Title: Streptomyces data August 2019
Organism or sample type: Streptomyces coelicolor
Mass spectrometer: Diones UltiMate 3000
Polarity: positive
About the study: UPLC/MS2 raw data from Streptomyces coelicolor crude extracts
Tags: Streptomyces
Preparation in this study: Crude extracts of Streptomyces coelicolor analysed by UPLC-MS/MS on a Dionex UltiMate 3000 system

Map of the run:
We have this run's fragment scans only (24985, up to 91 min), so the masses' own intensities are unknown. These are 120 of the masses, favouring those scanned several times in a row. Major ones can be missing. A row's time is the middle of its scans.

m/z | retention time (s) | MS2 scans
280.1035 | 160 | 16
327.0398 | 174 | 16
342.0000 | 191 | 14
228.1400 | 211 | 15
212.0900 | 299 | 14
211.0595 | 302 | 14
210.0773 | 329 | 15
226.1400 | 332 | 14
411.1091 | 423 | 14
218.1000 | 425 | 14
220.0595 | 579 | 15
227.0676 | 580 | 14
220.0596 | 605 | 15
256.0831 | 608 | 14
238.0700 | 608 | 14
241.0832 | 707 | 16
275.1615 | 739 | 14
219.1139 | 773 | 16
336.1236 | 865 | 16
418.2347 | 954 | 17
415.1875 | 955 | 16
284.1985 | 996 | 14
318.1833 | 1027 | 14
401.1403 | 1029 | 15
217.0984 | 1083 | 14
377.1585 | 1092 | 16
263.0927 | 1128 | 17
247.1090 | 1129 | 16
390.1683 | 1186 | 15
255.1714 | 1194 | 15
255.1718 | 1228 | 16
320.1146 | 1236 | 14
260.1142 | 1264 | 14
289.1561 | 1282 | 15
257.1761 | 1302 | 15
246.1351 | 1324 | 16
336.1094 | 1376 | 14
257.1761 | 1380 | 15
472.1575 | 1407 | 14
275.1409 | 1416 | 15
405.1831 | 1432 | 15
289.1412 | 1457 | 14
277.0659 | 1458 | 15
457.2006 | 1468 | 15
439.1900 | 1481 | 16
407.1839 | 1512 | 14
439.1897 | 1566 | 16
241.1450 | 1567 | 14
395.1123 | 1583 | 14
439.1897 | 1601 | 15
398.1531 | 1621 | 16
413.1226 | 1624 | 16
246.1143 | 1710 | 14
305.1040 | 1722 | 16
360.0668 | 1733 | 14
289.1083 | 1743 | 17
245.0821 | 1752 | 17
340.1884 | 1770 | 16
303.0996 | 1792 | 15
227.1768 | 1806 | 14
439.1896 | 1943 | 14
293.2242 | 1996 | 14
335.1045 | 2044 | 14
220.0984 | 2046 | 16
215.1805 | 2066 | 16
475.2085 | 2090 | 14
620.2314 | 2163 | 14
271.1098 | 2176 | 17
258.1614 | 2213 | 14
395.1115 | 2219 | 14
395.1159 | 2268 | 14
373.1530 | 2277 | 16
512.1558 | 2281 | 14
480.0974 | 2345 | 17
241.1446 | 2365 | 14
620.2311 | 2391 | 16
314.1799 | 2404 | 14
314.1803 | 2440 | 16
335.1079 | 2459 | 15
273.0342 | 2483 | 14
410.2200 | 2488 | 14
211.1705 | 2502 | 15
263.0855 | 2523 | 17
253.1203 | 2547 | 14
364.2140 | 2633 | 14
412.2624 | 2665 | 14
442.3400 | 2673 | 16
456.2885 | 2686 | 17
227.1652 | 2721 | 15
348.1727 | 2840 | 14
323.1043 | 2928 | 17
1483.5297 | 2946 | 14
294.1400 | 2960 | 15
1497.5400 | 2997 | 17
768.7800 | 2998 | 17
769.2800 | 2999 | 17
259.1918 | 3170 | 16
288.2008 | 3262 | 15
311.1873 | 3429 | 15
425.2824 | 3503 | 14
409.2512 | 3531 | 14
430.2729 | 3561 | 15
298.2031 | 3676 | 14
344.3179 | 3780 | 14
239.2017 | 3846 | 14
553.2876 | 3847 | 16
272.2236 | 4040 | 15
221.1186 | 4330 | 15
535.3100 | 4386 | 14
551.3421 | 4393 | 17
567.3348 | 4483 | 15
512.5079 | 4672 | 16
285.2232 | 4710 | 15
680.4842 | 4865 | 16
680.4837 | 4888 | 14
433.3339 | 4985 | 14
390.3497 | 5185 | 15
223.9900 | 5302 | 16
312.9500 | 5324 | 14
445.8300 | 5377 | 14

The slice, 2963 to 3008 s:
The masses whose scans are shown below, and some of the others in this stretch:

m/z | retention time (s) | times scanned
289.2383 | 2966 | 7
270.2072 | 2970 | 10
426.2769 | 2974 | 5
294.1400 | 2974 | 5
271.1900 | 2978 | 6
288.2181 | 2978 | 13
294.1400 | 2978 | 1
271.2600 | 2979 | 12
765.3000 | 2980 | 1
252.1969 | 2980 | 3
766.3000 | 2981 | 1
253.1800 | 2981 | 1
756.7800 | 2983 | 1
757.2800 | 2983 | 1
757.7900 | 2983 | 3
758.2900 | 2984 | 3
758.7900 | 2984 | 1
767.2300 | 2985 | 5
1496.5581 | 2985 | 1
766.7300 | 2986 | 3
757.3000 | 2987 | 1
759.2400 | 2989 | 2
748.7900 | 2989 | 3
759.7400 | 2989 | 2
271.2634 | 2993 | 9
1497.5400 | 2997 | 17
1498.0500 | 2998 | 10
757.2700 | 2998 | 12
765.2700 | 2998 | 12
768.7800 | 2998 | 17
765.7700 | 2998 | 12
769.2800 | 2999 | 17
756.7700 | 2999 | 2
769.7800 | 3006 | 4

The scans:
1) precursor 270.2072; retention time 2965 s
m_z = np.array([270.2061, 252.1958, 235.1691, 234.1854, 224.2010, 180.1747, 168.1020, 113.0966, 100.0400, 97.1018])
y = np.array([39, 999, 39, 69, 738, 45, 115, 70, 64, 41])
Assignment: Likely formula C15H27NO3 ([M+H]+, ion C15H28NO3+).
Peak formulas, by exact mass:
- 97.1018 = C7H13+ (C8H15NO3 lost)
- 100.0400 = C4H6NO2+ (C11H22O lost)
- 113.0966 = C7H13O+ (C8H15NO2 lost)
- 168.1020 = C9H14NO2+ (C6H14O lost)
- 180.1747 = C12H22N+ (C3H6O3 lost)
- 224.2010 = C14H26NO+ (CH2O2 lost)
- 234.1854 = C15H24NO+ (2 H2O lost)
- 252.1958 = C15H26NO2+ (H2O lost)
- 270.2061 = C15H28NO3+ precursor

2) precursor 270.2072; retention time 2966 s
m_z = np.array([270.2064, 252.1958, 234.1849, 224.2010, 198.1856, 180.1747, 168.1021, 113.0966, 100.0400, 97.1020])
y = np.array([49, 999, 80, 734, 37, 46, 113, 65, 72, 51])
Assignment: Likely formula C15H27NO3 ([M+H]+, ion C15H28NO3+).
Peak formulas, by exact mass:
- 97.1020 = C7H13+ (C8H15NO3 lost)
- 100.0400 = C4H6NO2+ (C11H22O lost)
- 113.0966 = C7H13O+ (C8H15NO2 lost)
- 168.1021 = C9H14NO2+ (C6H14O lost)
- 180.1747 = C12H22N+ (C3H6O3 lost)
- 224.2010 = C14H26NO+ (CH2O2 lost)
- 234.1849 = C15H24NO+ (2 H2O lost)
- 252.1958 = C15H26NO2+ (H2O lost)
- 270.2064 = C15H28NO3+ precursor

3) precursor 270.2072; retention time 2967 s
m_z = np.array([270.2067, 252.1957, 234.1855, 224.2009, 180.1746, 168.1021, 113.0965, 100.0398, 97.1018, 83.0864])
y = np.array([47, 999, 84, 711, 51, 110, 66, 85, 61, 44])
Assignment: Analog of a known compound (CCCCCCCCCCCNC(C(=O)O)C(C)O); mass difference -4.0313, -H4. Likely C15H27NO3, observed as [M+H]+. Treat the relationship as a lead only.
Peak formulas, by exact mass:
- 224.2009 = C14H26NO+ (CH2O2 lost)
- 234.1855 = C15H24NO+ (2 H2O lost)
- 252.1957 = C15H26NO2+ (H2O lost)
- 270.2067 = C15H28NO3+ precursor

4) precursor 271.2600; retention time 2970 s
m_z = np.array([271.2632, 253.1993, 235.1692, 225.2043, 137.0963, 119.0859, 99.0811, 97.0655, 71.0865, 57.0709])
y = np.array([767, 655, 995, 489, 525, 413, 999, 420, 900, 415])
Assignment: Small ions: 71.0865 C5H11+, 57.0709 C4H9+.

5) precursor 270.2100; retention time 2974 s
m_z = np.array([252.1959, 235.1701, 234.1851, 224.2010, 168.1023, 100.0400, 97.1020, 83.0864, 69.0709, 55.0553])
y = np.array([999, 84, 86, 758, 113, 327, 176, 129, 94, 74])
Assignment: Best ion formula, uncertain: C15H28NO3+.
Peak formulas, by exact mass:
- 55.0553 = C4H7+
- 69.0709 = C5H9+
- 83.0864 = C6H11+ (C9H17NO3 lost)
- 97.1020 = C7H13+ (C8H15NO3 lost)
- 100.0400 = C4H6NO2+ (C11H22O lost)
- 168.1023 = C9H14NO2+ (C6H14O lost)
- 224.2010 = C14H26NO+ (CH2O2 lost)
- 234.1851 = C15H24NO+ (2 H2O lost)
- 235.1701 = C15H23O2+ (H2O + NH3 lost)
- 252.1959 = C15H26NO2+ (H2O lost)

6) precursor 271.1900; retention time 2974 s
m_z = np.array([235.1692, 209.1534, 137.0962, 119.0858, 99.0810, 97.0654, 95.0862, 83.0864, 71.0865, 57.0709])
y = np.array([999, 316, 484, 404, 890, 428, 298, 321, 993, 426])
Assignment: Best ion formula, uncertain: C15H27O4+. Another ion of the same compound would help confirm this.
Peak formulas, by exact mass:
- 57.0709 = C4H9+
- 71.0865 = C5H11+
- 83.0864 = C6H11+ (C9H16O4 lost)
- 95.0862 = C7H11+ (C8H16O4 lost)
- 97.0654 = C6H9O+ (C9H18O3 lost)
- 99.0810 = C6H11O+ (C9H16O3 lost)
- 119.0858 = C9H11+
- 137.0962 = C9H13O+ (C6H14O3 lost)
- 209.1534 = C13H21O2+ (C2H6O2 lost)
- 235.1692 = C15H23O2+ (2 H2O lost)

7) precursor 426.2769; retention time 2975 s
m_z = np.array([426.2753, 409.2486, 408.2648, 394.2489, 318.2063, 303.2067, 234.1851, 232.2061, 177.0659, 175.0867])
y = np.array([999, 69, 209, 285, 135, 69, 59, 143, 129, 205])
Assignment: Losses from the precursor: NH3 to 409.2486, H2O to 408.2648, CH4O to 394.2489. Tentative formulas, best first: C25H36N3O3+ 0.89; C23H37N3NaO3+ 0.10. The first would be C25H35N3O3 as [M+H]+. If C25H36N3O3+: peaks explained: 409.2486 C25H33N2O3+, 408.2648 C25H34N3O2+, 394.2489 C24H32N3O2+, 318.2063 C19H28NO3+, 303.2067 C18H27N2O2+, 234.1851 C15H24NO+, 232.2061 C16H26N+, 177.0659 C9H9N2O2+, 175.0867 C10H11N2O+.

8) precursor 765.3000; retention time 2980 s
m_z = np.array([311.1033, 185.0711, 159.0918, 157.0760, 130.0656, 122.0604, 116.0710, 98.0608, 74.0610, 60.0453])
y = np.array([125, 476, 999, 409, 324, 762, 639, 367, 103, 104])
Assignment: Small ions: 159.0918 C10H11N2+, 157.0760 C10H9N2+, 130.0656 C9H8N+, 116.0710 C5H10NO2+, 98.0608 C5H8NO+, 74.0610 C3H8NO+, 60.0453 C2H6NO+.

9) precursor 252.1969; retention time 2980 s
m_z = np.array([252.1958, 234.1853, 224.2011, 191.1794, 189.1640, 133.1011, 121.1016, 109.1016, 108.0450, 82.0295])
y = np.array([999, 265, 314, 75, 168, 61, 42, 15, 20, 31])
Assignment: The ion is C15H26NO2+.
Peak formulas, by exact mass:
- 82.0295 = C4H4NO+ (C11H22O lost)
- 108.0450 = C6H6NO+ (C9H20O lost)
- 109.1016 = C8H13+ (C7H13NO2 lost)
- 121.1016 = C9H13+ (C6H13NO2 lost)
- 133.1011 = C10H13+ (C5H13NO2 lost)
- 189.1640 = C14H21+ (CH5NO2 lost)
- 191.1794 = C14H23+ (CH3NO2 lost)
- 224.2011 = C14H26NO+ (CO lost)
- 234.1853 = C15H24NO+ (H2O lost)
- 252.1958 = C15H26NO2+ precursor

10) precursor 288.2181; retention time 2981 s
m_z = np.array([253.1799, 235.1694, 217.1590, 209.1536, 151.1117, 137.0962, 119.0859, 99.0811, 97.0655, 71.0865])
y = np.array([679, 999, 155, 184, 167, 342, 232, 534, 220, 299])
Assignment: The ion is C15H30NO4+.
Peak formulas, by exact mass:
- 71.0865 = C5H11+
- 97.0655 = C6H9O+ (C9H21NO3 lost)
- 99.0811 = C6H11O+ (C9H19NO3 lost)
- 119.0859 = C9H11+
- 137.0962 = C9H13O+
- 151.1117 = C10H15O+
- 209.1536 = C13H21O2+
- 217.1590 = C15H21O+
- 235.1694 = C15H23O2+ (2 H2O + NH3 lost)
- 253.1799 = C15H25O3+ (H2O + NH3 lost)

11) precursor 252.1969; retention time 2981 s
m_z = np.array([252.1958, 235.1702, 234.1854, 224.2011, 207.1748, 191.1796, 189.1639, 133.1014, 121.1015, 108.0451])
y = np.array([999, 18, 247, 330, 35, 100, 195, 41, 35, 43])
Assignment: The ion is C15H26NO2+.
Peak formulas, by exact mass:
- 108.0451 = C6H6NO+ (C9H20O lost)
- 121.1015 = C9H13+ (C6H13NO2 lost)
- 133.1014 = C10H13+ (C5H13NO2 lost)
- 189.1639 = C14H21+ (CH5NO2 lost)
- 191.1796 = C14H23+ (CH3NO2 lost)
- 207.1748 = C14H23O+ (CH3NO lost)
- 224.2011 = C14H26NO+ (CO lost)
- 234.1854 = C15H24NO+ (H2O lost)
- 235.1702 = C15H23O2+ (NH3 lost)
- 252.1958 = C15H26NO2+ precursor

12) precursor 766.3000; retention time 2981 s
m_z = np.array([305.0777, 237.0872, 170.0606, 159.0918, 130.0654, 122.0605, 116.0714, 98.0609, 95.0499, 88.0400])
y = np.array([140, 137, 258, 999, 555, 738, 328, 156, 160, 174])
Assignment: Small ions: 159.0918 C10H11N2+, 130.0654 C9H8N+, 122.0605 C7H8NO+, 116.0714 C5H10NO2+, 98.0609 C5H8NO+, 95.0499 C6H7O+, 88.0400 C3H6NO2+.

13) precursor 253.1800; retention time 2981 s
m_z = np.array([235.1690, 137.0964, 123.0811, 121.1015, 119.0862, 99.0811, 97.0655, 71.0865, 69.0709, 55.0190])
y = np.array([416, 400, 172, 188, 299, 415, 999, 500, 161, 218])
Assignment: The ion is C15H25O3+. May be an in-source fragment.
Peak formulas, by exact mass:
- 55.0190 = C3H3O+ (C12H22O2 lost)
- 69.0709 = C5H9+ (C10H16O3 lost)
- 71.0865 = C5H11+ (C10H14O3 lost)
- 97.0655 = C6H9O+ (C9H16O2 lost)
- 99.0811 = C6H11O+ (C9H14O2 lost)
- 119.0862 = C9H11+ (C6H14O3 lost)
- 121.1015 = C9H13+ (C6H12O3 lost)
- 123.0811 = C8H11O+ (C7H14O2 lost)
- 137.0964 = C9H13O+ (C6H12O2 lost)
- 235.1690 = C15H23O2+ (H2O lost)

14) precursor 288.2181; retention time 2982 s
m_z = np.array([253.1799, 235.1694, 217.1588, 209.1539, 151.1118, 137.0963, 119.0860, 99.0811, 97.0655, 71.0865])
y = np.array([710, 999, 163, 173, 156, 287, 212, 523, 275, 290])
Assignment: The ion is C15H30NO4+.
Peak formulas, by exact mass:
- 71.0865 = C5H11+
- 97.0655 = C6H9O+ (C9H21NO3 lost)
- 99.0811 = C6H11O+ (C9H19NO3 lost)
- 119.0860 = C9H11+
- 137.0963 = C9H13O+
- 151.1118 = C10H15O+
- 209.1539 = C13H21O2+
- 217.1588 = C15H21O+
- 235.1694 = C15H23O2+ (2 H2O + NH3 lost)
- 253.1799 = C15H25O3+ (H2O + NH3 lost)

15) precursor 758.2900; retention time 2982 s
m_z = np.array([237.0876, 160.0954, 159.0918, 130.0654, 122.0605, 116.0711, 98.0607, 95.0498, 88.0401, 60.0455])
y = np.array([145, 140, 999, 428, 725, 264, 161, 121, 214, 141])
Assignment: Small ions: 159.0918 C10H11N2+, 130.0654 C9H8N+, 116.0711 C5H10NO2+, 98.0607 C5H8NO+, 95.0498 C6H7O+, 88.0401 C3H6NO2+. Tentative formulas, best first: C28H49N5O17P+ 0.16.

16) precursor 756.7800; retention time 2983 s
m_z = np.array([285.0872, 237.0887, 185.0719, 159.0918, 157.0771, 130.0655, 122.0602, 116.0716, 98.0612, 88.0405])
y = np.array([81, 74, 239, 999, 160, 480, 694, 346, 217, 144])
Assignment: Small ions: 159.0918 C10H11N2+, 130.0655 C9H8N+, 116.0716 C5H10NO2+, 98.0612 C5H8NO+.

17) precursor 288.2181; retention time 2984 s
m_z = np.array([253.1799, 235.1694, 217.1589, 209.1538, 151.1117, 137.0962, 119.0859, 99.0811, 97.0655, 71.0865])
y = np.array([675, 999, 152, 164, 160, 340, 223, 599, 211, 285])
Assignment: The ion is C15H30NO4+.
Peak formulas, by exact mass:
- 71.0865 = C5H11+
- 97.0655 = C6H9O+ (C9H21NO3 lost)
- 99.0811 = C6H11O+ (C9H19NO3 lost)
- 119.0859 = C9H11+
- 137.0962 = C9H13O+
- 151.1117 = C10H15O+
- 209.1538 = C13H21O2+
- 217.1589 = C15H21O+
- 235.1694 = C15H23O2+ (2 H2O + NH3 lost)
- 253.1799 = C15H25O3+ (H2O + NH3 lost)

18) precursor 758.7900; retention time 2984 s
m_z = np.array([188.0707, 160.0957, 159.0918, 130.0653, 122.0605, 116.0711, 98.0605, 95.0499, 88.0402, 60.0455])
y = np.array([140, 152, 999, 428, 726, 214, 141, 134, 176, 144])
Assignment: Small ions: 159.0918 C10H11N2+, 130.0653 C9H8N+, 116.0711 C5H10NO2+, 98.0605 C5H8NO+, 95.0499 C6H7O+, 88.0402 C3H6NO2+, 60.0455 C2H6NO+.

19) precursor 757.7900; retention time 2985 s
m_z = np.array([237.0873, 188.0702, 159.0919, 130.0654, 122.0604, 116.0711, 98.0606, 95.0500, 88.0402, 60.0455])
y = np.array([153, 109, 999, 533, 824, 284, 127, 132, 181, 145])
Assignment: Small ions: 159.0919 C10H11N2+, 130.0654 C9H8N+, 116.0711 C5H10NO2+, 98.0606 C5H8NO+, 95.0500 C6H7O+, 88.0402 C3H6NO2+, 60.0455 C2H6NO+.

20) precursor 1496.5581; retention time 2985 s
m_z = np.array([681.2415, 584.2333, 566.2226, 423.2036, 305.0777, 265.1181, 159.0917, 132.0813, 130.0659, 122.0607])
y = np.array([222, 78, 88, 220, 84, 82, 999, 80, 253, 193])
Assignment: Small ions: 159.0917 C10H11N2+, 132.0813 C9H10N+, 130.0659 C9H8N+, 122.0607 C7H8NO+.

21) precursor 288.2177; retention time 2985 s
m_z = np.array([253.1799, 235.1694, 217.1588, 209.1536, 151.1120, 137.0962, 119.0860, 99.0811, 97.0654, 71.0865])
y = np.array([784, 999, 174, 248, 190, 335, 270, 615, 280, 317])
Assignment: The ion is C15H30NO4+.
Peak formulas, by exact mass:
- 71.0865 = C5H11+
- 97.0654 = C6H9O+ (C9H21NO3 lost)
- 99.0811 = C6H11O+ (C9H19NO3 lost)
- 119.0860 = C9H11+
- 137.0962 = C9H13O+
- 151.1120 = C10H15O+
- 209.1536 = C13H21O2+
- 217.1588 = C15H21O+
- 235.1694 = C15H23O2+ (2 H2O + NH3 lost)
- 253.1799 = C15H25O3+ (H2O + NH3 lost)

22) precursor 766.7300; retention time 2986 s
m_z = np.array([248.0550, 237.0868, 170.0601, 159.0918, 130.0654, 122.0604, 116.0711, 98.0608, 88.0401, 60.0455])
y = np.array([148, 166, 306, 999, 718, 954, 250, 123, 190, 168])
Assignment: Small ions: 159.0918 C10H11N2+, 130.0654 C9H8N+, 116.0711 C5H10NO2+, 98.0608 C5H8NO+, 88.0401 C3H6NO2+, 60.0455 C2H6NO+.

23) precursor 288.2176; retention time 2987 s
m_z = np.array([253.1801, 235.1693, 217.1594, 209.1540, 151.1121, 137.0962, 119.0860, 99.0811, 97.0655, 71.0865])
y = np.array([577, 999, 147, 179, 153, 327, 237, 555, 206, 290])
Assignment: The ion is C15H30NO4+.
Peak formulas, by exact mass:
- 71.0865 = C5H11+
- 97.0655 = C6H9O+ (C9H21NO3 lost)
- 99.0811 = C6H11O+ (C9H19NO3 lost)
- 119.0860 = C9H11+
- 137.0962 = C9H13O+
- 151.1121 = C10H15O+
- 209.1540 = C13H21O2+
- 217.1594 = C15H21O+
- 235.1693 = C15H23O2+ (2 H2O + NH3 lost)
- 253.1801 = C15H25O3+ (H2O + NH3 lost)

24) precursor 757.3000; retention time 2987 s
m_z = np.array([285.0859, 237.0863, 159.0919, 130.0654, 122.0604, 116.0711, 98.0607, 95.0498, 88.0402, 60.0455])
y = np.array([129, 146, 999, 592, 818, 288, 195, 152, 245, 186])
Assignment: Small ions: 159.0919 C10H11N2+, 130.0654 C9H8N+, 116.0711 C5H10NO2+, 98.0607 C5H8NO+, 95.0498 C6H7O+, 88.0402 C3H6NO2+, 60.0455 C2H6NO+.

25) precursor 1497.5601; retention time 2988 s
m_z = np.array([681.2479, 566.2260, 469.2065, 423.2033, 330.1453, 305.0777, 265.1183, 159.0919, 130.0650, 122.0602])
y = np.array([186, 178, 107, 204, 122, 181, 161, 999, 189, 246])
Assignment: Likely formula C67H80N14O26 ([M+H]+, ion C67H81N14O26+). Class: Peptidomimetics.
Peak formulas, by exact mass:
- 122.0602 = C7H8NO+
- 130.0650 = C9H8N+
- 159.0919 = C10H11N2+
- 265.1183 = C13H17N2O4+
Structure candidates for C67H80N14O26 [M+H]+, most likely first:
- Calcium-dependent antibiotic, CCCC1OC1C(=O)NC(CO)C(=O)NC1C(=O)NC(Cc2c[nH]c3ccccc23)C(=O)NC(CC(=O)O)C(=O)NC(CC(=O)O)C(=O)NC(c2ccc(O)cc2)C(=O)NC(CC(=O)O)C(=O)NCC(=O)NC(C(O)C(N)=O)C(=O)NC(C(C)CC(=O)O)C(=O)NC(Cc2c[nH]c3ccccc23)C(=O)OC1C (0.47)
- other (0.53)

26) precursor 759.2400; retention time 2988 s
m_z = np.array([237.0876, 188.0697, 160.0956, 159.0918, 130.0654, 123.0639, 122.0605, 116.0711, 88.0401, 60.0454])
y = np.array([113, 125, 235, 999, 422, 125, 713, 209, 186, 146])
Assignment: Small ions: 159.0918 C10H11N2+, 130.0654 C9H8N+, 122.0605 C7H8NO+, 116.0711 C5H10NO2+, 88.0401 C3H6NO2+, 60.0454 C2H6NO+.

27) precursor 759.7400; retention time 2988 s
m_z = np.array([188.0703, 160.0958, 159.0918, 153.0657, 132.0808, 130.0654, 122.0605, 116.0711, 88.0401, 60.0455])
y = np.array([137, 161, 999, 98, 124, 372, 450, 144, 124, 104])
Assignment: Small ions: 159.0918 C10H11N2+, 132.0808 C9H10N+, 130.0654 C9H8N+, 122.0605 C7H8NO+, 116.0711 C5H10NO2+, 88.0401 C3H6NO2+, 60.0455 C2H6NO+. Tentative formulas, best first: C49H95N2O3+ 0.16.

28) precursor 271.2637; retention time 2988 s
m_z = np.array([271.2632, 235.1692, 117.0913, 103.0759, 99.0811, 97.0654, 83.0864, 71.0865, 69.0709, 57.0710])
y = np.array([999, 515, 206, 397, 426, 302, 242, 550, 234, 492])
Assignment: Likely formula C17H34O2 ([M+H]+, ion C17H35O2+).
Peak formulas, by exact mass:
- 57.0710 = C4H9+
- 69.0709 = C5H9+
- 71.0865 = C5H11+
- 83.0864 = C6H11+ (C11H24O2 lost)
- 97.0654 = C6H9O+
- 99.0811 = C6H11O+ (C11H24O lost)
- 103.0759 = C5H11O2+ (C12H24 lost)
- 117.0913 = C6H13O2+ (C11H22 lost)
- 271.2632 = C17H35O2+ precursor

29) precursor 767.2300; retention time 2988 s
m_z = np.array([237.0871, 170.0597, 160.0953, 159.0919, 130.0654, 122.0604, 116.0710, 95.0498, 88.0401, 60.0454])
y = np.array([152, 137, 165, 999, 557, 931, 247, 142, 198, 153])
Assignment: Small ions: 159.0919 C10H11N2+, 130.0654 C9H8N+, 116.0710 C5H10NO2+, 95.0498 C6H7O+, 88.0401 C3H6NO2+, 60.0454 C2H6NO+.

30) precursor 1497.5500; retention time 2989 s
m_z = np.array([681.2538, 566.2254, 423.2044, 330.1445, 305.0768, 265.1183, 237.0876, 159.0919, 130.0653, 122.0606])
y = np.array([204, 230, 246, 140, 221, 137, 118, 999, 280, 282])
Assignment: The ion is C67H81N14O26+.
Peak formulas, by exact mass:
- 122.0606 = C7H8NO+
- 130.0653 = C9H8N+
- 159.0919 = C10H11N2+
- 265.1183 = C13H17N2O4+

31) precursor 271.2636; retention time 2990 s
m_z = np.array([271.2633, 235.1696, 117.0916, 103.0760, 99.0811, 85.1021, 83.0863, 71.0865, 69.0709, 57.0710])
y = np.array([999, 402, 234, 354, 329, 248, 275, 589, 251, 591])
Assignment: Likely formula C17H34O2 ([M+H]+, ion C17H35O2+). Class: Fatty Acyls.
Peak formulas, by exact mass:
- 57.0710 = C4H9+
- 69.0709 = C5H9+
- 71.0865 = C5H11+
- 83.0863 = C6H11+ (C11H24O2 lost)
- 85.1021 = C6H13+ (C11H22O2 lost)
- 99.0811 = C6H11O+ (C11H24O lost)
- 103.0760 = C5H11O2+ (C12H24 lost)
- 117.0916 = C6H13O2+ (C11H22 lost)
- 271.2633 = C17H35O2+ precursor
Structure candidates for C17H34O2 [M+H]+, most likely first:
- Methyl hexadecanoate, CCCCCCCCCCCCCCCC(=O)OC (0.36)
- other (0.64)

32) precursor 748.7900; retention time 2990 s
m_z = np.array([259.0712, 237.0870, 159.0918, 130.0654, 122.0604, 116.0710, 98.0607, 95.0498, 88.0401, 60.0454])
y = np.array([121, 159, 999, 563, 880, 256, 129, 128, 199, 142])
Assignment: Small ions: 159.0918 C10H11N2+, 130.0654 C9H8N+, 116.0710 C5H10NO2+, 98.0607 C5H8NO+, 95.0498 C6H7O+, 88.0401 C3H6NO2+, 60.0454 C2H6NO+.

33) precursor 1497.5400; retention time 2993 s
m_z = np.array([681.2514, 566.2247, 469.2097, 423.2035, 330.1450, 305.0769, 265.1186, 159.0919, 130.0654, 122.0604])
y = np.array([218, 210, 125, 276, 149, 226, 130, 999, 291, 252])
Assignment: Likely formula C67H80N14O26 ([M+H]+, ion C67H81N14O26+). Class: Peptidomimetics.
Peak formulas, by exact mass:
- 122.0604 = C7H8NO+
- 130.0654 = C9H8N+
- 159.0919 = C10H11N2+
- 265.1186 = C13H17N2O4+
- 305.0769 = C14H13N2O6+
Structure candidates for C67H80N14O26 [M+H]+, most likely first:
- Calcium-dependent antibiotic, CCCC1OC1C(=O)NC(CO)C(=O)NC1C(=O)NC(Cc2c[nH]c3ccccc23)C(=O)NC(CC(=O)O)C(=O)NC(CC(=O)O)C(=O)NC(c2ccc(O)cc2)C(=O)NC(CC(=O)O)C(=O)NCC(=O)NC(C(O)C(N)=O)C(=O)NC(C(C)CC(=O)O)C(=O)NC(Cc2c[nH]c3ccccc23)C(=O)OC1C (0.47)
- other (0.53)

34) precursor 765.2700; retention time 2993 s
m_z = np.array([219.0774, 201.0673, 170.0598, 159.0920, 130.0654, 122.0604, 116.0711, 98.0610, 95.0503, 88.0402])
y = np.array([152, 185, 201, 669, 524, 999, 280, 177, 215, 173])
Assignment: Small ions: 159.0920 C10H11N2+, 130.0654 C9H8N+, 116.0711 C5H10NO2+, 98.0610 C5H8NO+, 95.0503 C6H7O+, 88.0402 C3H6NO2+.

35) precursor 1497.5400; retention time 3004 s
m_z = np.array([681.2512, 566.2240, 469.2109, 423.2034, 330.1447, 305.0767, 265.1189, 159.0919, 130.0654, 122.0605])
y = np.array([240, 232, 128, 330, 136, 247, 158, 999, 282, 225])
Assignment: Likely formula C67H80N14O26 ([M+H]+, ion C67H81N14O26+).
Peak formulas, by exact mass:
- 122.0605 = C7H8NO+
- 130.0654 = C9H8N+
- 159.0919 = C10H11N2+
Structure candidates for C67H80N14O26 [M+H]+, most likely first:
- Calcium-dependent antibiotic, CCCC1OC1C(=O)NC(CO)C(=O)NC1C(=O)NC(Cc2c[nH]c3ccccc23)C(=O)NC(CC(=O)O)C(=O)NC(CC(=O)O)C(=O)NC(c2ccc(O)cc2)C(=O)NC(CC(=O)O)C(=O)NCC(=O)NC(C(O)C(N)=O)C(=O)NC(C(C)CC(=O)O)C(=O)NC(Cc2c[nH]c3ccccc23)C(=O)OC1C (0.47)
- other (0.53)

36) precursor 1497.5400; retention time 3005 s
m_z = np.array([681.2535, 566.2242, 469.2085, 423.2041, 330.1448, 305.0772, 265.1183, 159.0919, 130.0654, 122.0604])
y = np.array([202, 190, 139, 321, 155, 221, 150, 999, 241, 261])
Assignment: Likely formula C67H80N14O26 ([M+H]+, ion C67H81N14O26+).
Peak formulas, by exact mass:
- 122.0604 = C7H8NO+
- 130.0654 = C9H8N+
- 159.0919 = C10H11N2+
- 265.1183 = C13H17N2O4+
Structure candidates for C67H80N14O26 [M+H]+, most likely first:
- Calcium-dependent antibiotic, CCCC1OC1C(=O)NC(CO)C(=O)NC1C(=O)NC(Cc2c[nH]c3ccccc23)C(=O)NC(CC(=O)O)C(=O)NC(CC(=O)O)C(=O)NC(c2ccc(O)cc2)C(=O)NC(CC(=O)O)C(=O)NCC(=O)NC(C(O)C(N)=O)C(=O)NC(C(C)CC(=O)O)C(=O)NC(Cc2c[nH]c3ccccc23)C(=O)OC1C (0.47)
- other (0.53)

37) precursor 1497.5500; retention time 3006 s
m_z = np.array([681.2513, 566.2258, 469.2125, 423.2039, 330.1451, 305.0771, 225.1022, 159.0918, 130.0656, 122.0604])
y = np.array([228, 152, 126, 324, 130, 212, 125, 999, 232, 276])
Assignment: The ion is C67H81N14O26+. Class: Peptidomimetics.
Peak formulas, by exact mass:
- 122.0604 = C7H8NO+
- 130.0656 = C9H8N+
- 159.0918 = C10H11N2+
- 225.1022 = C14H13N2O+
- 305.0771 = C14H13N2O6+
- 330.1451 = C17H20N3O4+

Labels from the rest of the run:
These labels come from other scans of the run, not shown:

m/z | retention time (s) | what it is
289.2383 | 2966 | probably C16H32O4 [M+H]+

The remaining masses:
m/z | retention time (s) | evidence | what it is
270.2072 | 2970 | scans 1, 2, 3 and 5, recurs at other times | probably C15H27NO3 [M+H]+ (perhaps background, or a peak's tail)
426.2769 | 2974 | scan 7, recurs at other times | no label (perhaps background, or a peak's tail)
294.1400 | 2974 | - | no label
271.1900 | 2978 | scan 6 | tentatively C15H27O4+
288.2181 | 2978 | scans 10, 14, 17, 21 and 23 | C15H30NO4+
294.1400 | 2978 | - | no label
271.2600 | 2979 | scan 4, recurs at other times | no label (perhaps background, or a peak's tail)
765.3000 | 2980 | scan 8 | no label
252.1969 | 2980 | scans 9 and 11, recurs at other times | C15H26NO2+ (perhaps background, or a peak's tail)
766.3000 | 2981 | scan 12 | no label
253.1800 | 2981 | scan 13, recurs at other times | probably C15H25O3+ (perhaps background, or a peak's tail)
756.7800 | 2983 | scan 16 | no label
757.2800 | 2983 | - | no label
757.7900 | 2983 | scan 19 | no label
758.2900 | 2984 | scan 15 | no label
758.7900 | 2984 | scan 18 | no label
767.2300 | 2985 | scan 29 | no label
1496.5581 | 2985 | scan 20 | no label
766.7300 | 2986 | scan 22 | no label
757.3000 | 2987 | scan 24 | no label
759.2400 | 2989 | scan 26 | no label
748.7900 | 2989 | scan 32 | no label
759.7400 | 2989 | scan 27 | no label
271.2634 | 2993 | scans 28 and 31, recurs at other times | probably C17H34O2 [M+H]+ (perhaps background, or a peak's tail)
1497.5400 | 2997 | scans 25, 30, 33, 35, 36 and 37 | probably C67H80N14O26 [M+H]+
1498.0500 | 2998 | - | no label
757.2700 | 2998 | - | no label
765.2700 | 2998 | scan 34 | no label
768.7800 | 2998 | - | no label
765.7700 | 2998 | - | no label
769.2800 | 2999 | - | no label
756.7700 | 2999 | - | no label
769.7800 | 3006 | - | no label